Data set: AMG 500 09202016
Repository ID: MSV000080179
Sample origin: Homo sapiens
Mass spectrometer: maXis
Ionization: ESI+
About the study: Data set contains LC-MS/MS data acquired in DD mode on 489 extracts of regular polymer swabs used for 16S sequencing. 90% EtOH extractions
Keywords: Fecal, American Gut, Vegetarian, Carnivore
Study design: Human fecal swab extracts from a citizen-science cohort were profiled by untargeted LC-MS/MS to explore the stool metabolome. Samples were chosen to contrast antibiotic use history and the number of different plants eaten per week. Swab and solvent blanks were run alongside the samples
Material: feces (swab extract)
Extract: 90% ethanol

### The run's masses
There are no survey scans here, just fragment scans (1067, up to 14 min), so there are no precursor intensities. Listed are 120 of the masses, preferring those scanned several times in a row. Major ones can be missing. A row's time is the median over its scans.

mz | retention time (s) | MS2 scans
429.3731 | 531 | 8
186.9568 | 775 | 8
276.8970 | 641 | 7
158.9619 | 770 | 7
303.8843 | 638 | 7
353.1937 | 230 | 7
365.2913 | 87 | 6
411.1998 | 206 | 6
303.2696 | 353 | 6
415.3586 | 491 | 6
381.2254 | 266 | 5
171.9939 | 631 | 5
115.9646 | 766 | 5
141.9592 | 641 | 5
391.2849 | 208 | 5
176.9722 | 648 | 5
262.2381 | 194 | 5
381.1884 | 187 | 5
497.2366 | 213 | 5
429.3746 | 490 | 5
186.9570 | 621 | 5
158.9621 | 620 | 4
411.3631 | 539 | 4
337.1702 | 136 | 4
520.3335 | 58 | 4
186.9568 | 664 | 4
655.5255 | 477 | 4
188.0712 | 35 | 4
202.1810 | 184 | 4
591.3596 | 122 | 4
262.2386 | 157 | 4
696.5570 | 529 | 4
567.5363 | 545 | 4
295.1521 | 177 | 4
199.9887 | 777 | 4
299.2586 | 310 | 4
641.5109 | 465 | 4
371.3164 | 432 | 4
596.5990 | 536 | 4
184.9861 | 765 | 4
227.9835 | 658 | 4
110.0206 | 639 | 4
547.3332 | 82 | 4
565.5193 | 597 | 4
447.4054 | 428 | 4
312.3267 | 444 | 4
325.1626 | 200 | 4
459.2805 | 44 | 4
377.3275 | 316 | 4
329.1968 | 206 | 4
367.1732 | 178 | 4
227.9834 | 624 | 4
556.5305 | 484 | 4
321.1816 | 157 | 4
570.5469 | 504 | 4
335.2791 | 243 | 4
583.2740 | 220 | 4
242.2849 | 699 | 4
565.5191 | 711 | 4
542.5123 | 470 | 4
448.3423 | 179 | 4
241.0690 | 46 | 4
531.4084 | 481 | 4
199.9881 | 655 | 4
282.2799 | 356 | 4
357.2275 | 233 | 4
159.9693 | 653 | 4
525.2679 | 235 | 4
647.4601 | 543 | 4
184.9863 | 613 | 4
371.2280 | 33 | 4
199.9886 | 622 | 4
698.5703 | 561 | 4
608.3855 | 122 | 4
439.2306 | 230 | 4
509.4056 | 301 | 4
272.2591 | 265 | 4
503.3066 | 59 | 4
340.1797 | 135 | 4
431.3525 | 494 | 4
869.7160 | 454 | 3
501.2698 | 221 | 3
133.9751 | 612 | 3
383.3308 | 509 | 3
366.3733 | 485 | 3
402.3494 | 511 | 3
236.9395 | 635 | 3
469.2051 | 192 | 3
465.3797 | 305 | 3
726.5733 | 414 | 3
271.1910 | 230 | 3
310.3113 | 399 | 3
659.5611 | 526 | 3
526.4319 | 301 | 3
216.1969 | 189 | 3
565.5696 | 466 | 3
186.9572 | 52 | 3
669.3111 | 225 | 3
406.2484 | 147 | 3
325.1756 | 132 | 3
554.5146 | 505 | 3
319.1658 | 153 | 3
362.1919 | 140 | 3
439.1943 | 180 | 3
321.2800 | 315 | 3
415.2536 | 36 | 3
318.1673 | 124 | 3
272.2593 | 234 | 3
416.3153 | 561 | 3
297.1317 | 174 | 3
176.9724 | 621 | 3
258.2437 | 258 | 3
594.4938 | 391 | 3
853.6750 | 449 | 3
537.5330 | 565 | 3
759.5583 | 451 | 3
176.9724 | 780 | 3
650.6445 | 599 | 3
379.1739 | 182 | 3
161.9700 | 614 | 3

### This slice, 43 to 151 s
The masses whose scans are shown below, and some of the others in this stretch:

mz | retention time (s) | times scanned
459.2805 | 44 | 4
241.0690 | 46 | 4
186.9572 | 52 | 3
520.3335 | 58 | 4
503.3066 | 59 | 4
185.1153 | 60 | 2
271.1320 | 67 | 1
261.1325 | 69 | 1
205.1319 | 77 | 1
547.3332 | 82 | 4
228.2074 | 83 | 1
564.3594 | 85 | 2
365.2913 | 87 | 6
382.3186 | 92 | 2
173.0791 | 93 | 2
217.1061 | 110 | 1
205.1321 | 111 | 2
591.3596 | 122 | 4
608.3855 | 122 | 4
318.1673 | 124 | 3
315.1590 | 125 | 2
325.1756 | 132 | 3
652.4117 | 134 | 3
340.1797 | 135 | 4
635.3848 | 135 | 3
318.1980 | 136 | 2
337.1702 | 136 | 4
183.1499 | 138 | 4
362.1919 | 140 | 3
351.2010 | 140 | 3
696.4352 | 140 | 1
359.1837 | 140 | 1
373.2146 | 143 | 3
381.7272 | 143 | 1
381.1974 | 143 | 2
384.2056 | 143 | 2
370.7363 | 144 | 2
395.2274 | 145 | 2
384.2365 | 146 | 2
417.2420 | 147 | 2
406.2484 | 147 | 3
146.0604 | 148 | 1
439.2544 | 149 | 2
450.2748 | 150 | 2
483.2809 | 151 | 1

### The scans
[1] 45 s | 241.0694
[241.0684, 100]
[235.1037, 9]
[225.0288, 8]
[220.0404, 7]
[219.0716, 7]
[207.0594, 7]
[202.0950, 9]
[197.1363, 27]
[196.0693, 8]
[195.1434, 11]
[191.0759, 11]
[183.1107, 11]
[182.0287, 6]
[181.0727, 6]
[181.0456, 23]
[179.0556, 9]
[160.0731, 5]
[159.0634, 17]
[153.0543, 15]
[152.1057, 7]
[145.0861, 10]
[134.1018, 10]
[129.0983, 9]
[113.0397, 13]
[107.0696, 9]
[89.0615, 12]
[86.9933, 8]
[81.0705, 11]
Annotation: Composition C9H14NaO6+; not identified further. This scan alone may not settle the call.

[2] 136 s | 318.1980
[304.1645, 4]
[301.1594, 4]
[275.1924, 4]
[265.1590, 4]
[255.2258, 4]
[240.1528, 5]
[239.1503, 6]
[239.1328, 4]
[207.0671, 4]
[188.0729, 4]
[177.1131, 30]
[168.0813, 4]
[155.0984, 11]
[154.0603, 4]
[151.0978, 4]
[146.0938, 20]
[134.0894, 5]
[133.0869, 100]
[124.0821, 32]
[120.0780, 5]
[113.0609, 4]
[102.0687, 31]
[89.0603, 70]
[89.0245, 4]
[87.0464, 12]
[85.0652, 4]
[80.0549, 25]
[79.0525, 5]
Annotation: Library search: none. Formula: undetermined. Fragments with one fitting formula: 89.0603 C4H9O2+. Possible markers: 89.0603 (polyethylene glycol unit).

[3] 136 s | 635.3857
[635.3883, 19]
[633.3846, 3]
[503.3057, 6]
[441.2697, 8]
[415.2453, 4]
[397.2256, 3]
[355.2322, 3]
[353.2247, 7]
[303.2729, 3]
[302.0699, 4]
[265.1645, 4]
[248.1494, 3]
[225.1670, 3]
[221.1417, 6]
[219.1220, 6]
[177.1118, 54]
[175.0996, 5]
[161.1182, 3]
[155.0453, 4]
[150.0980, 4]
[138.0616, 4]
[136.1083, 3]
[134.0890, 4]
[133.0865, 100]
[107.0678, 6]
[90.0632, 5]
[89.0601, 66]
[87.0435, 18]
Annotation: Tentatively HO-PEG14-OH, OCCOCCOCCOCCOCCOCCOCCOCCOCCOCCOCCOCCOCCOCCO (C28H58O15, [M+H]+). Class: Organooxygen compounds.
Fragment ions: 87.0435 C4H7O2+; 89.0601 C4H9O2+; 133.0865 C6H13O3+; 177.1118 C8H17O4+; 219.1220 C10H19O5+; 441.2697 C20H41O10+; 503.3057 C22H47O12+
Chance of each structure for C28H58O15 [M+H]+: HO-PEG14-OH, OCCOCCOCCOCCOCCOCCOCCOCCOCCOCCOCCOCCOCCOCCO, p=0.65; not listed, p=0.35

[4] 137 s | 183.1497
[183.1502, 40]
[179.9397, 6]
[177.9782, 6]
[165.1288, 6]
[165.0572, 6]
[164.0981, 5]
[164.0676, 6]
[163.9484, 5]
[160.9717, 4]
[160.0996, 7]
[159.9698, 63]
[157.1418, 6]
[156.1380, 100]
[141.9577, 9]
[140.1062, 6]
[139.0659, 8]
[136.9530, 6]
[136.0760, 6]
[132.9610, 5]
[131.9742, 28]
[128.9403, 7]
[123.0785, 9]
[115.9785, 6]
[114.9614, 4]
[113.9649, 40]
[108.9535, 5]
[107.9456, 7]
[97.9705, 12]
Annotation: C10H19N2O+; most likely C10H18N2O as [M+H]+. No structure assigned. Much of the strong signal is not assigned to this ion.

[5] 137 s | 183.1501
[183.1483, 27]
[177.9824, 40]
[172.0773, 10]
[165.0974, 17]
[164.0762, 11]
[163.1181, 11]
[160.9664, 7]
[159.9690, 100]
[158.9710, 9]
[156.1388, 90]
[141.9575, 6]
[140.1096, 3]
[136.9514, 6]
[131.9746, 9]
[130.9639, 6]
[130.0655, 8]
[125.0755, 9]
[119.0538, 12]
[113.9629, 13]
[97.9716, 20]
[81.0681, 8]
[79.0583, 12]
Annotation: Composition C10H19N2O+; not identified further. This scan alone may not settle the call. Much of the strong signal is not assigned to this ion.

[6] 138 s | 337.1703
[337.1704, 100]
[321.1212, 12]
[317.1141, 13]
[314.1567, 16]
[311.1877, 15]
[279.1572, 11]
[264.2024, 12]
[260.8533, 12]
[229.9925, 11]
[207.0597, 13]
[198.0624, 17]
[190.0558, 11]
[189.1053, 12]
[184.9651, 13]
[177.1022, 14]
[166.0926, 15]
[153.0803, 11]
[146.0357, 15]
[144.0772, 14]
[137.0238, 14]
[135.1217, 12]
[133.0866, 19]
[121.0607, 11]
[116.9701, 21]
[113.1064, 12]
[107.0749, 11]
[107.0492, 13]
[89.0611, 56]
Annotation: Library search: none. Formula: undetermined. Fragments with one fitting formula: 133.0866 C6H13O3+. Possible markers: 133.0866 (polyethylene glycol unit).

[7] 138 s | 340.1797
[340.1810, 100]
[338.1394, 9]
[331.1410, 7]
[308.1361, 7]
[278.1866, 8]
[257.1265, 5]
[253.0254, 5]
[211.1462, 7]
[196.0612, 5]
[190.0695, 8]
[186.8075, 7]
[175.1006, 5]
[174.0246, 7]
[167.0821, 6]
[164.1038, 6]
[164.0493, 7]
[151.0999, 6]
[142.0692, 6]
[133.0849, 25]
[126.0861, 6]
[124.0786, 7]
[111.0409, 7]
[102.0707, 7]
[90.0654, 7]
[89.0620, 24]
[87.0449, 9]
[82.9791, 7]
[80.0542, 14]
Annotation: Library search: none. Formula: undetermined. Fragments with one fitting formula: 87.0449 C4H7O2+.

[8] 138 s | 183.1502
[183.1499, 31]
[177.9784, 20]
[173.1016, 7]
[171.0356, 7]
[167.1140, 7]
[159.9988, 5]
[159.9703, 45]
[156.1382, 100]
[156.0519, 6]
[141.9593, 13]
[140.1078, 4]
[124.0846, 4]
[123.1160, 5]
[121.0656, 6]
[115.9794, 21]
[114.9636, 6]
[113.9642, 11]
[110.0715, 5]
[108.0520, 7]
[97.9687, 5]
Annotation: Composition C10H19N2O+; not identified further. This scan alone may not settle the call.

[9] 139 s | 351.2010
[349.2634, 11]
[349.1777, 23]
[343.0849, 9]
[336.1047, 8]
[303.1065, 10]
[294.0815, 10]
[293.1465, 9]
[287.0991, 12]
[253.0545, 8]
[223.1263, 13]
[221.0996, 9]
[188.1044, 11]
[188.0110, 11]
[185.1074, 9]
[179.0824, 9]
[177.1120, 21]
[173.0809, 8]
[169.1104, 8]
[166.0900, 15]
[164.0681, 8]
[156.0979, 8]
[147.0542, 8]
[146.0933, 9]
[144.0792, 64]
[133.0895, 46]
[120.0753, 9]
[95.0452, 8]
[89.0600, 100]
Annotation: Ion formula probably C16H31O8+. This scan alone may not settle the call.
Fragment ions: 89.0600 C4H9O2+; 173.0809 C8H13O4+; 177.1120 C8H17O4+
Chance of each structure for C16H30O8 [M+H]+: OCCOCCOCCOCC#CCOCCOCCOCCO, p=0.06; C#COCCOCCOCCOCCOCCOCCOCCO, p=0.04; not listed, p=0.90

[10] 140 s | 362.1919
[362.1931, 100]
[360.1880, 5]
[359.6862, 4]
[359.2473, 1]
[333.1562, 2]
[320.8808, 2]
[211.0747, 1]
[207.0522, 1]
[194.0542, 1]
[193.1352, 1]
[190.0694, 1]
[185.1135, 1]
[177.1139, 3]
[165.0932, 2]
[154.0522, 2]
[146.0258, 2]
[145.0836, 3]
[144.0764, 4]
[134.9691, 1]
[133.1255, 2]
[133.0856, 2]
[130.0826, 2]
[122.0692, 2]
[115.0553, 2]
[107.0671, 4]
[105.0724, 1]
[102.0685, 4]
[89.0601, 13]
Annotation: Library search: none. Formula: undetermined. Fragments with one fitting formula: 144.0764 C5H10N3O2+, 115.0553 C9H7+, 89.0601 C4H9O2+. Possible markers: 89.0601 (polyethylene glycol unit).

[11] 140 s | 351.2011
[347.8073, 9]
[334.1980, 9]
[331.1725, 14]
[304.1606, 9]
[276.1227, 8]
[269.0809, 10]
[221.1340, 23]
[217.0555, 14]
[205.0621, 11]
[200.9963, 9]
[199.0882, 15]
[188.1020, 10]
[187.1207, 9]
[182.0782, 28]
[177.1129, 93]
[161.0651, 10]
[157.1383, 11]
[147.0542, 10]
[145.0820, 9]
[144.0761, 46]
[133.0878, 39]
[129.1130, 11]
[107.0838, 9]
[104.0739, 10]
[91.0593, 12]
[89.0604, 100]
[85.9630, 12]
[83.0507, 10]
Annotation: Ion formula probably C16H31O8+.

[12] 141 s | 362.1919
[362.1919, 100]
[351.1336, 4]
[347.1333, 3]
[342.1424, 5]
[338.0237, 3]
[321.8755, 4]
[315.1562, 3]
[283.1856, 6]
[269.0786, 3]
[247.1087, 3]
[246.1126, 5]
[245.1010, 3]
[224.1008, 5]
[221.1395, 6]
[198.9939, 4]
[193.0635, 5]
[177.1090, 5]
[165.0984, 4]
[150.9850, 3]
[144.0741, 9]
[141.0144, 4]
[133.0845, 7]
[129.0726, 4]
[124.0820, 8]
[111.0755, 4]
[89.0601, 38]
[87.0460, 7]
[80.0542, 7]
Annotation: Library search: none. Formula: undetermined. Fragments with one fitting formula: 89.0601 C4H9O2+. Possible markers: 89.0601 (polyethylene glycol unit).

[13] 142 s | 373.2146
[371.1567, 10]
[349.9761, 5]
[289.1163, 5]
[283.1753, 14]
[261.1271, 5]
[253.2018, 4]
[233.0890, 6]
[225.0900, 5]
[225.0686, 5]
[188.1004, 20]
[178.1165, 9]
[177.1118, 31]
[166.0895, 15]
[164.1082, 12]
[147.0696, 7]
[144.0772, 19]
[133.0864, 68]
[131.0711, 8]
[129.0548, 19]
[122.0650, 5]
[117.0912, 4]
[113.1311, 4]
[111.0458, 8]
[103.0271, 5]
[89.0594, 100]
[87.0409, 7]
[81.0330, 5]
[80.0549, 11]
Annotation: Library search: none. Formula: undetermined. Fragments with one fitting formula: 164.1082 C10H14NO+, 131.0711 C6H11O3+, 89.0594 C4H9O2+. Possible markers: 89.0594 (polyethylene glycol unit).

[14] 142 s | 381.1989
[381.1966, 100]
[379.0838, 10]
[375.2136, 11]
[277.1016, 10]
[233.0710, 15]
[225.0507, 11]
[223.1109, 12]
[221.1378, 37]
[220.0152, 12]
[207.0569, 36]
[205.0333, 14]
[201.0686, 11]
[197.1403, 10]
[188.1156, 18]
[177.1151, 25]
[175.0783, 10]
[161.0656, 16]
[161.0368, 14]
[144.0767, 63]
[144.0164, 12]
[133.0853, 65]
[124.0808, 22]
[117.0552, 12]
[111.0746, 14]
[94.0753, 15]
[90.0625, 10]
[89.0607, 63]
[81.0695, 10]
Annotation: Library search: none. Formula: undetermined. Fragments with one fitting formula: 144.0767 C5H10N3O2+, 117.0552 C5H9O3+, 89.0607 C4H9O2+, 81.0695 C6H9+. Possible markers: 89.0607 (polyethylene glycol unit).

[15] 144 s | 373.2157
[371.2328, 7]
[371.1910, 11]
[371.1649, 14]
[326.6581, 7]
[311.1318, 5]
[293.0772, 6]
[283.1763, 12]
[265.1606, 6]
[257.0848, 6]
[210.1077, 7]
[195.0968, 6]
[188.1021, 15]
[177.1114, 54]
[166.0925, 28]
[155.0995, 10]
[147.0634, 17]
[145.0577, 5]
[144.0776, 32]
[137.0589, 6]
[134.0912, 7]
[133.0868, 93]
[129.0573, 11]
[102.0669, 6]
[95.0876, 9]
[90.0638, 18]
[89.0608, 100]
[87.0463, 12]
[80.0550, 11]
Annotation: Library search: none. Formula: undetermined. Fragments with one fitting formula: 133.0868 C6H13O3+, 89.0608 C4H9O2+. Possible markers: 133.0868 (polyethylene glycol unit), 89.0608 (polyethylene glycol unit).

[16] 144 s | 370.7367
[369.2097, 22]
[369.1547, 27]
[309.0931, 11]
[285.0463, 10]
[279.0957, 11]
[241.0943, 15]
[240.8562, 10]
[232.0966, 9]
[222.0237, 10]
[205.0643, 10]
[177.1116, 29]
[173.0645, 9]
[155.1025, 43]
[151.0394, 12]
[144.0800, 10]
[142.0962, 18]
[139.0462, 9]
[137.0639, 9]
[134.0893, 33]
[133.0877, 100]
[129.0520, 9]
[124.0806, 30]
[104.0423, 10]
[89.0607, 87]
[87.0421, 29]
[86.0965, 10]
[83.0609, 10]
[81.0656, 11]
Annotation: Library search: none. Formula: undetermined. Fragments with one fitting formula: 89.0607 C4H9O2+, 86.0965 C5H12N+, 83.0609 C4H7N2+. Possible markers: 89.0607 (polyethylene glycol unit).

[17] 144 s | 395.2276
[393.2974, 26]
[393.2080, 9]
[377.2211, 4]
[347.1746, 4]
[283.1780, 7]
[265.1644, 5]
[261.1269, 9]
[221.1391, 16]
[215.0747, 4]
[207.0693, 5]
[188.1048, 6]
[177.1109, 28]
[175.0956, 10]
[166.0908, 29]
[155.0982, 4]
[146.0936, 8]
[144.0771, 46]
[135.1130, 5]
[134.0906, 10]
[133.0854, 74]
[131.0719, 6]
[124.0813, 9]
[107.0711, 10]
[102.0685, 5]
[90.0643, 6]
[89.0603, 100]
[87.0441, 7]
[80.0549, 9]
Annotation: Ion formula probably C18H35O9+. This scan alone may not settle the call.
Fragment ions: 87.0441 C4H7O2+; 89.0603 C4H9O2+; 107.0711 C4H11O3+; 133.0854 C6H13O3+; 221.1391 C10H21O5+; 265.1644 C12H25O6+

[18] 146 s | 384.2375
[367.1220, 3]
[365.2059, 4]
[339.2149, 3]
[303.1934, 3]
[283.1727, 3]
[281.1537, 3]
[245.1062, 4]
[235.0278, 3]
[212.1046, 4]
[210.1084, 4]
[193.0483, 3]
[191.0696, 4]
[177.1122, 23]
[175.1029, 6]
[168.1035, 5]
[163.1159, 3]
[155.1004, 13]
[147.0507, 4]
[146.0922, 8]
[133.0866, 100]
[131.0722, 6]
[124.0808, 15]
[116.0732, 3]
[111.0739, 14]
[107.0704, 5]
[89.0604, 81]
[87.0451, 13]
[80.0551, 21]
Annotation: Ion formula probably C20H34NO6+. This scan alone may not settle the call.
Fragment ions: 87.0451 C4H7O2+; 89.0604 C4H9O2+; 107.0704 C4H11O3+; 133.0866 C6H13O3+; 177.1122 C8H17O4+

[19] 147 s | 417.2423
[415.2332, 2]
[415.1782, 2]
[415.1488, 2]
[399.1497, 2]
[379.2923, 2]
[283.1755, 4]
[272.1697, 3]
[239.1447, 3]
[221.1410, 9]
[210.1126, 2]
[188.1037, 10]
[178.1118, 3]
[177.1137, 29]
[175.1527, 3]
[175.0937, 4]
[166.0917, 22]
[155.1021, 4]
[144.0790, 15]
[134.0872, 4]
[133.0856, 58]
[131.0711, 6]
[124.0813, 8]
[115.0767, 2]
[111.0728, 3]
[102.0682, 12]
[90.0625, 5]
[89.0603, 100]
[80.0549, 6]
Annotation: Likely magnesium adduct ion: MgC13H37N4O9+.

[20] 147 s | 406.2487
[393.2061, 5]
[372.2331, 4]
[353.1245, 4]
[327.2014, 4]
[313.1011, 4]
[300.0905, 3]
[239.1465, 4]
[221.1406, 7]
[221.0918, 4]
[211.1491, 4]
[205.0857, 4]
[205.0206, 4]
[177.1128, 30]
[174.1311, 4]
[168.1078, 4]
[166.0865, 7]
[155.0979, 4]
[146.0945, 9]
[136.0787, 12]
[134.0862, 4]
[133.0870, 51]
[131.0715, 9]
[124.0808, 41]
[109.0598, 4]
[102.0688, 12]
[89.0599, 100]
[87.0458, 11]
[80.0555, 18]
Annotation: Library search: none. Formula: undetermined. Fragments with one fitting formula: 133.0870 C6H13O3+, 131.0715 C6H11O3+, 89.0599 C4H9O2+. Possible markers: 133.0870 (polyethylene glycol unit), 89.0599 (polyethylene glycol unit).

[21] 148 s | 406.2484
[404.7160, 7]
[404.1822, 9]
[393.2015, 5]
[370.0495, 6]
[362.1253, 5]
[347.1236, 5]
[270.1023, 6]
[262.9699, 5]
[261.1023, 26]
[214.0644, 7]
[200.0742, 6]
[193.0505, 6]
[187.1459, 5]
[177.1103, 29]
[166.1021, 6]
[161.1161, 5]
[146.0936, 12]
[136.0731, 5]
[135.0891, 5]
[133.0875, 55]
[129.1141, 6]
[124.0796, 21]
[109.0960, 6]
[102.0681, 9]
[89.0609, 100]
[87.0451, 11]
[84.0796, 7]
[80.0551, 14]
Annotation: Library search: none. Formula: undetermined. Fragments with one fitting formula: 89.0609 C4H9O2+, 87.0451 C4H7O2+. Possible markers: 89.0609 (polyethylene glycol unit).

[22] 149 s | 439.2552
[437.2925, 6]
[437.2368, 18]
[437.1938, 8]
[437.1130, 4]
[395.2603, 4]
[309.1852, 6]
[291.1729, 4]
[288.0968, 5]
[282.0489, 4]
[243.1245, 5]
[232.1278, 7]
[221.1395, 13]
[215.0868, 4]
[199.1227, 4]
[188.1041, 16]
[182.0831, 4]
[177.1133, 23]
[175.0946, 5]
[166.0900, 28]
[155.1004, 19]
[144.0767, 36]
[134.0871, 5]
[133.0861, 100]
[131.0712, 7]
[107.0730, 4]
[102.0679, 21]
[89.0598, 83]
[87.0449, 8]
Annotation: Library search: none. Formula: undetermined. Fragments with one fitting formula: 144.0767 C5H10N3O2+, 131.0712 C6H11O3+, 89.0598 C4H9O2+, 87.0449 C4H7O2+. Possible markers: 89.0598 (polyethylene glycol unit).

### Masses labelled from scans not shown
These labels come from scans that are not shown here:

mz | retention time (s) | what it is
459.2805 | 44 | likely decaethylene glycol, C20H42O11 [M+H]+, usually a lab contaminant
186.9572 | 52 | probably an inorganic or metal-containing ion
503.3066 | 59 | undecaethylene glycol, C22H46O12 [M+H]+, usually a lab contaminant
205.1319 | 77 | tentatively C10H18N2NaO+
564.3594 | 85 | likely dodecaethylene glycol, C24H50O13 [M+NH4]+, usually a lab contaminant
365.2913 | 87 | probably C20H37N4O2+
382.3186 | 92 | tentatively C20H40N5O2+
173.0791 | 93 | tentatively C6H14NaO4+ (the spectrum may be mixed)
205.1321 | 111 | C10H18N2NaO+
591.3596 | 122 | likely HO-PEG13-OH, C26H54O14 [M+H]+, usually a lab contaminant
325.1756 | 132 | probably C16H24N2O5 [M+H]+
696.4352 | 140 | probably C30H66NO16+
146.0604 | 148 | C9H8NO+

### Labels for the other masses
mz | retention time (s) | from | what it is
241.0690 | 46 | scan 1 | probably C9H14NaO6+
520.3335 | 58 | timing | probably [M+NH4]+ of the molecule that gives 503.3066 (undecaethylene glycol), usually a lab contaminant
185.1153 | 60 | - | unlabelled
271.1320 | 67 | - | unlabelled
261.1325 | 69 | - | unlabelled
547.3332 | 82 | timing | probably [M+H]+ of the molecule that gives 564.3594 (likely dodecaethylene glycol), usually a lab contaminant
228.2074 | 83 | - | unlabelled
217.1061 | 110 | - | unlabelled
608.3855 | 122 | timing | probably [M+NH4]+ of the molecule that gives 591.3596 (likely HO-PEG13-OH), usually a lab contaminant
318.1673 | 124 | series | probably a PEG-type polymer or detergent, in a series 44.026 Da apart in neutral mass
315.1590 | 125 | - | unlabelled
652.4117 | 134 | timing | probably [M+NH4]+ of the molecule that gives 635.3848 (tentatively HO-PEG14-OH), usually a lab contaminant
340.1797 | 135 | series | probably a PEG-type polymer or detergent, in a series 44.026 Da apart in neutral mass
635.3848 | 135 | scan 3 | tentatively HO-PEG14-OH, C28H58O15 [M+H]+, usually a lab contaminant
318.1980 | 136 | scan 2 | unlabelled
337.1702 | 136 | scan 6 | unlabelled
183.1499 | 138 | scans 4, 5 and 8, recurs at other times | probably C10H18N2O [M+H]+ (the spectrum may be mixed) (perhaps background, or a peak's tail)
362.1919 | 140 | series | probably a PEG-type polymer or detergent, in a series 44.026 Da apart in neutral mass
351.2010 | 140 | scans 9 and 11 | tentatively C16H31O8+, in a PEG-type series, so probably a contaminant
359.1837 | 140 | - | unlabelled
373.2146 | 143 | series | probably a PEG-type polymer or detergent, in a series 44.026 Da apart in neutral mass
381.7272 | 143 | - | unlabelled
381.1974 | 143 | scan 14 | unlabelled
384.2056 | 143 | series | probably a PEG-type polymer or detergent, in a series 44.026 Da apart in neutral mass
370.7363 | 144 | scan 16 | unlabelled
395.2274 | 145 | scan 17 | tentatively C18H35O9+, in a PEG-type series, so probably a contaminant
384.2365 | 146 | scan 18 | tentatively C20H34NO6+
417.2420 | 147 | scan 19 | probably a magnesium adduct ion, in a PEG-type series, so probably a contaminant
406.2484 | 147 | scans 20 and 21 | unlabelled
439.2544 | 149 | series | probably a PEG-type polymer or detergent, in a series 44.026 Da apart in neutral mass
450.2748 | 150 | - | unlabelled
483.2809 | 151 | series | probably a PEG-type polymer or detergent, in a series 44.026 Da apart in neutral mass

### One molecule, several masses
- At 59 s, 2 masses probably come from one molecule, undecaethylene glycol (C22H46O12), usually a lab contaminant: 503.3066 [M+H]+ and 520.3335 [M+NH4]+.
- At 85 s, 2 masses probably come from one molecule, likely dodecaethylene glycol (C24H50O13), usually a lab contaminant: 564.3594 [M+NH4]+ and 547.3332 [M+H]+.
- At 122 s, 2 masses probably come from one molecule, likely HO-PEG13-OH (C26H54O14), usually a lab contaminant: 591.3596 [M+H]+ and 608.3855 [M+NH4]+.
- At 135 s, 2 masses probably come from one molecule, tentatively HO-PEG14-OH (C28H58O15), usually a lab contaminant: 635.3848 [M+H]+ and 652.4117 [M+NH4]+.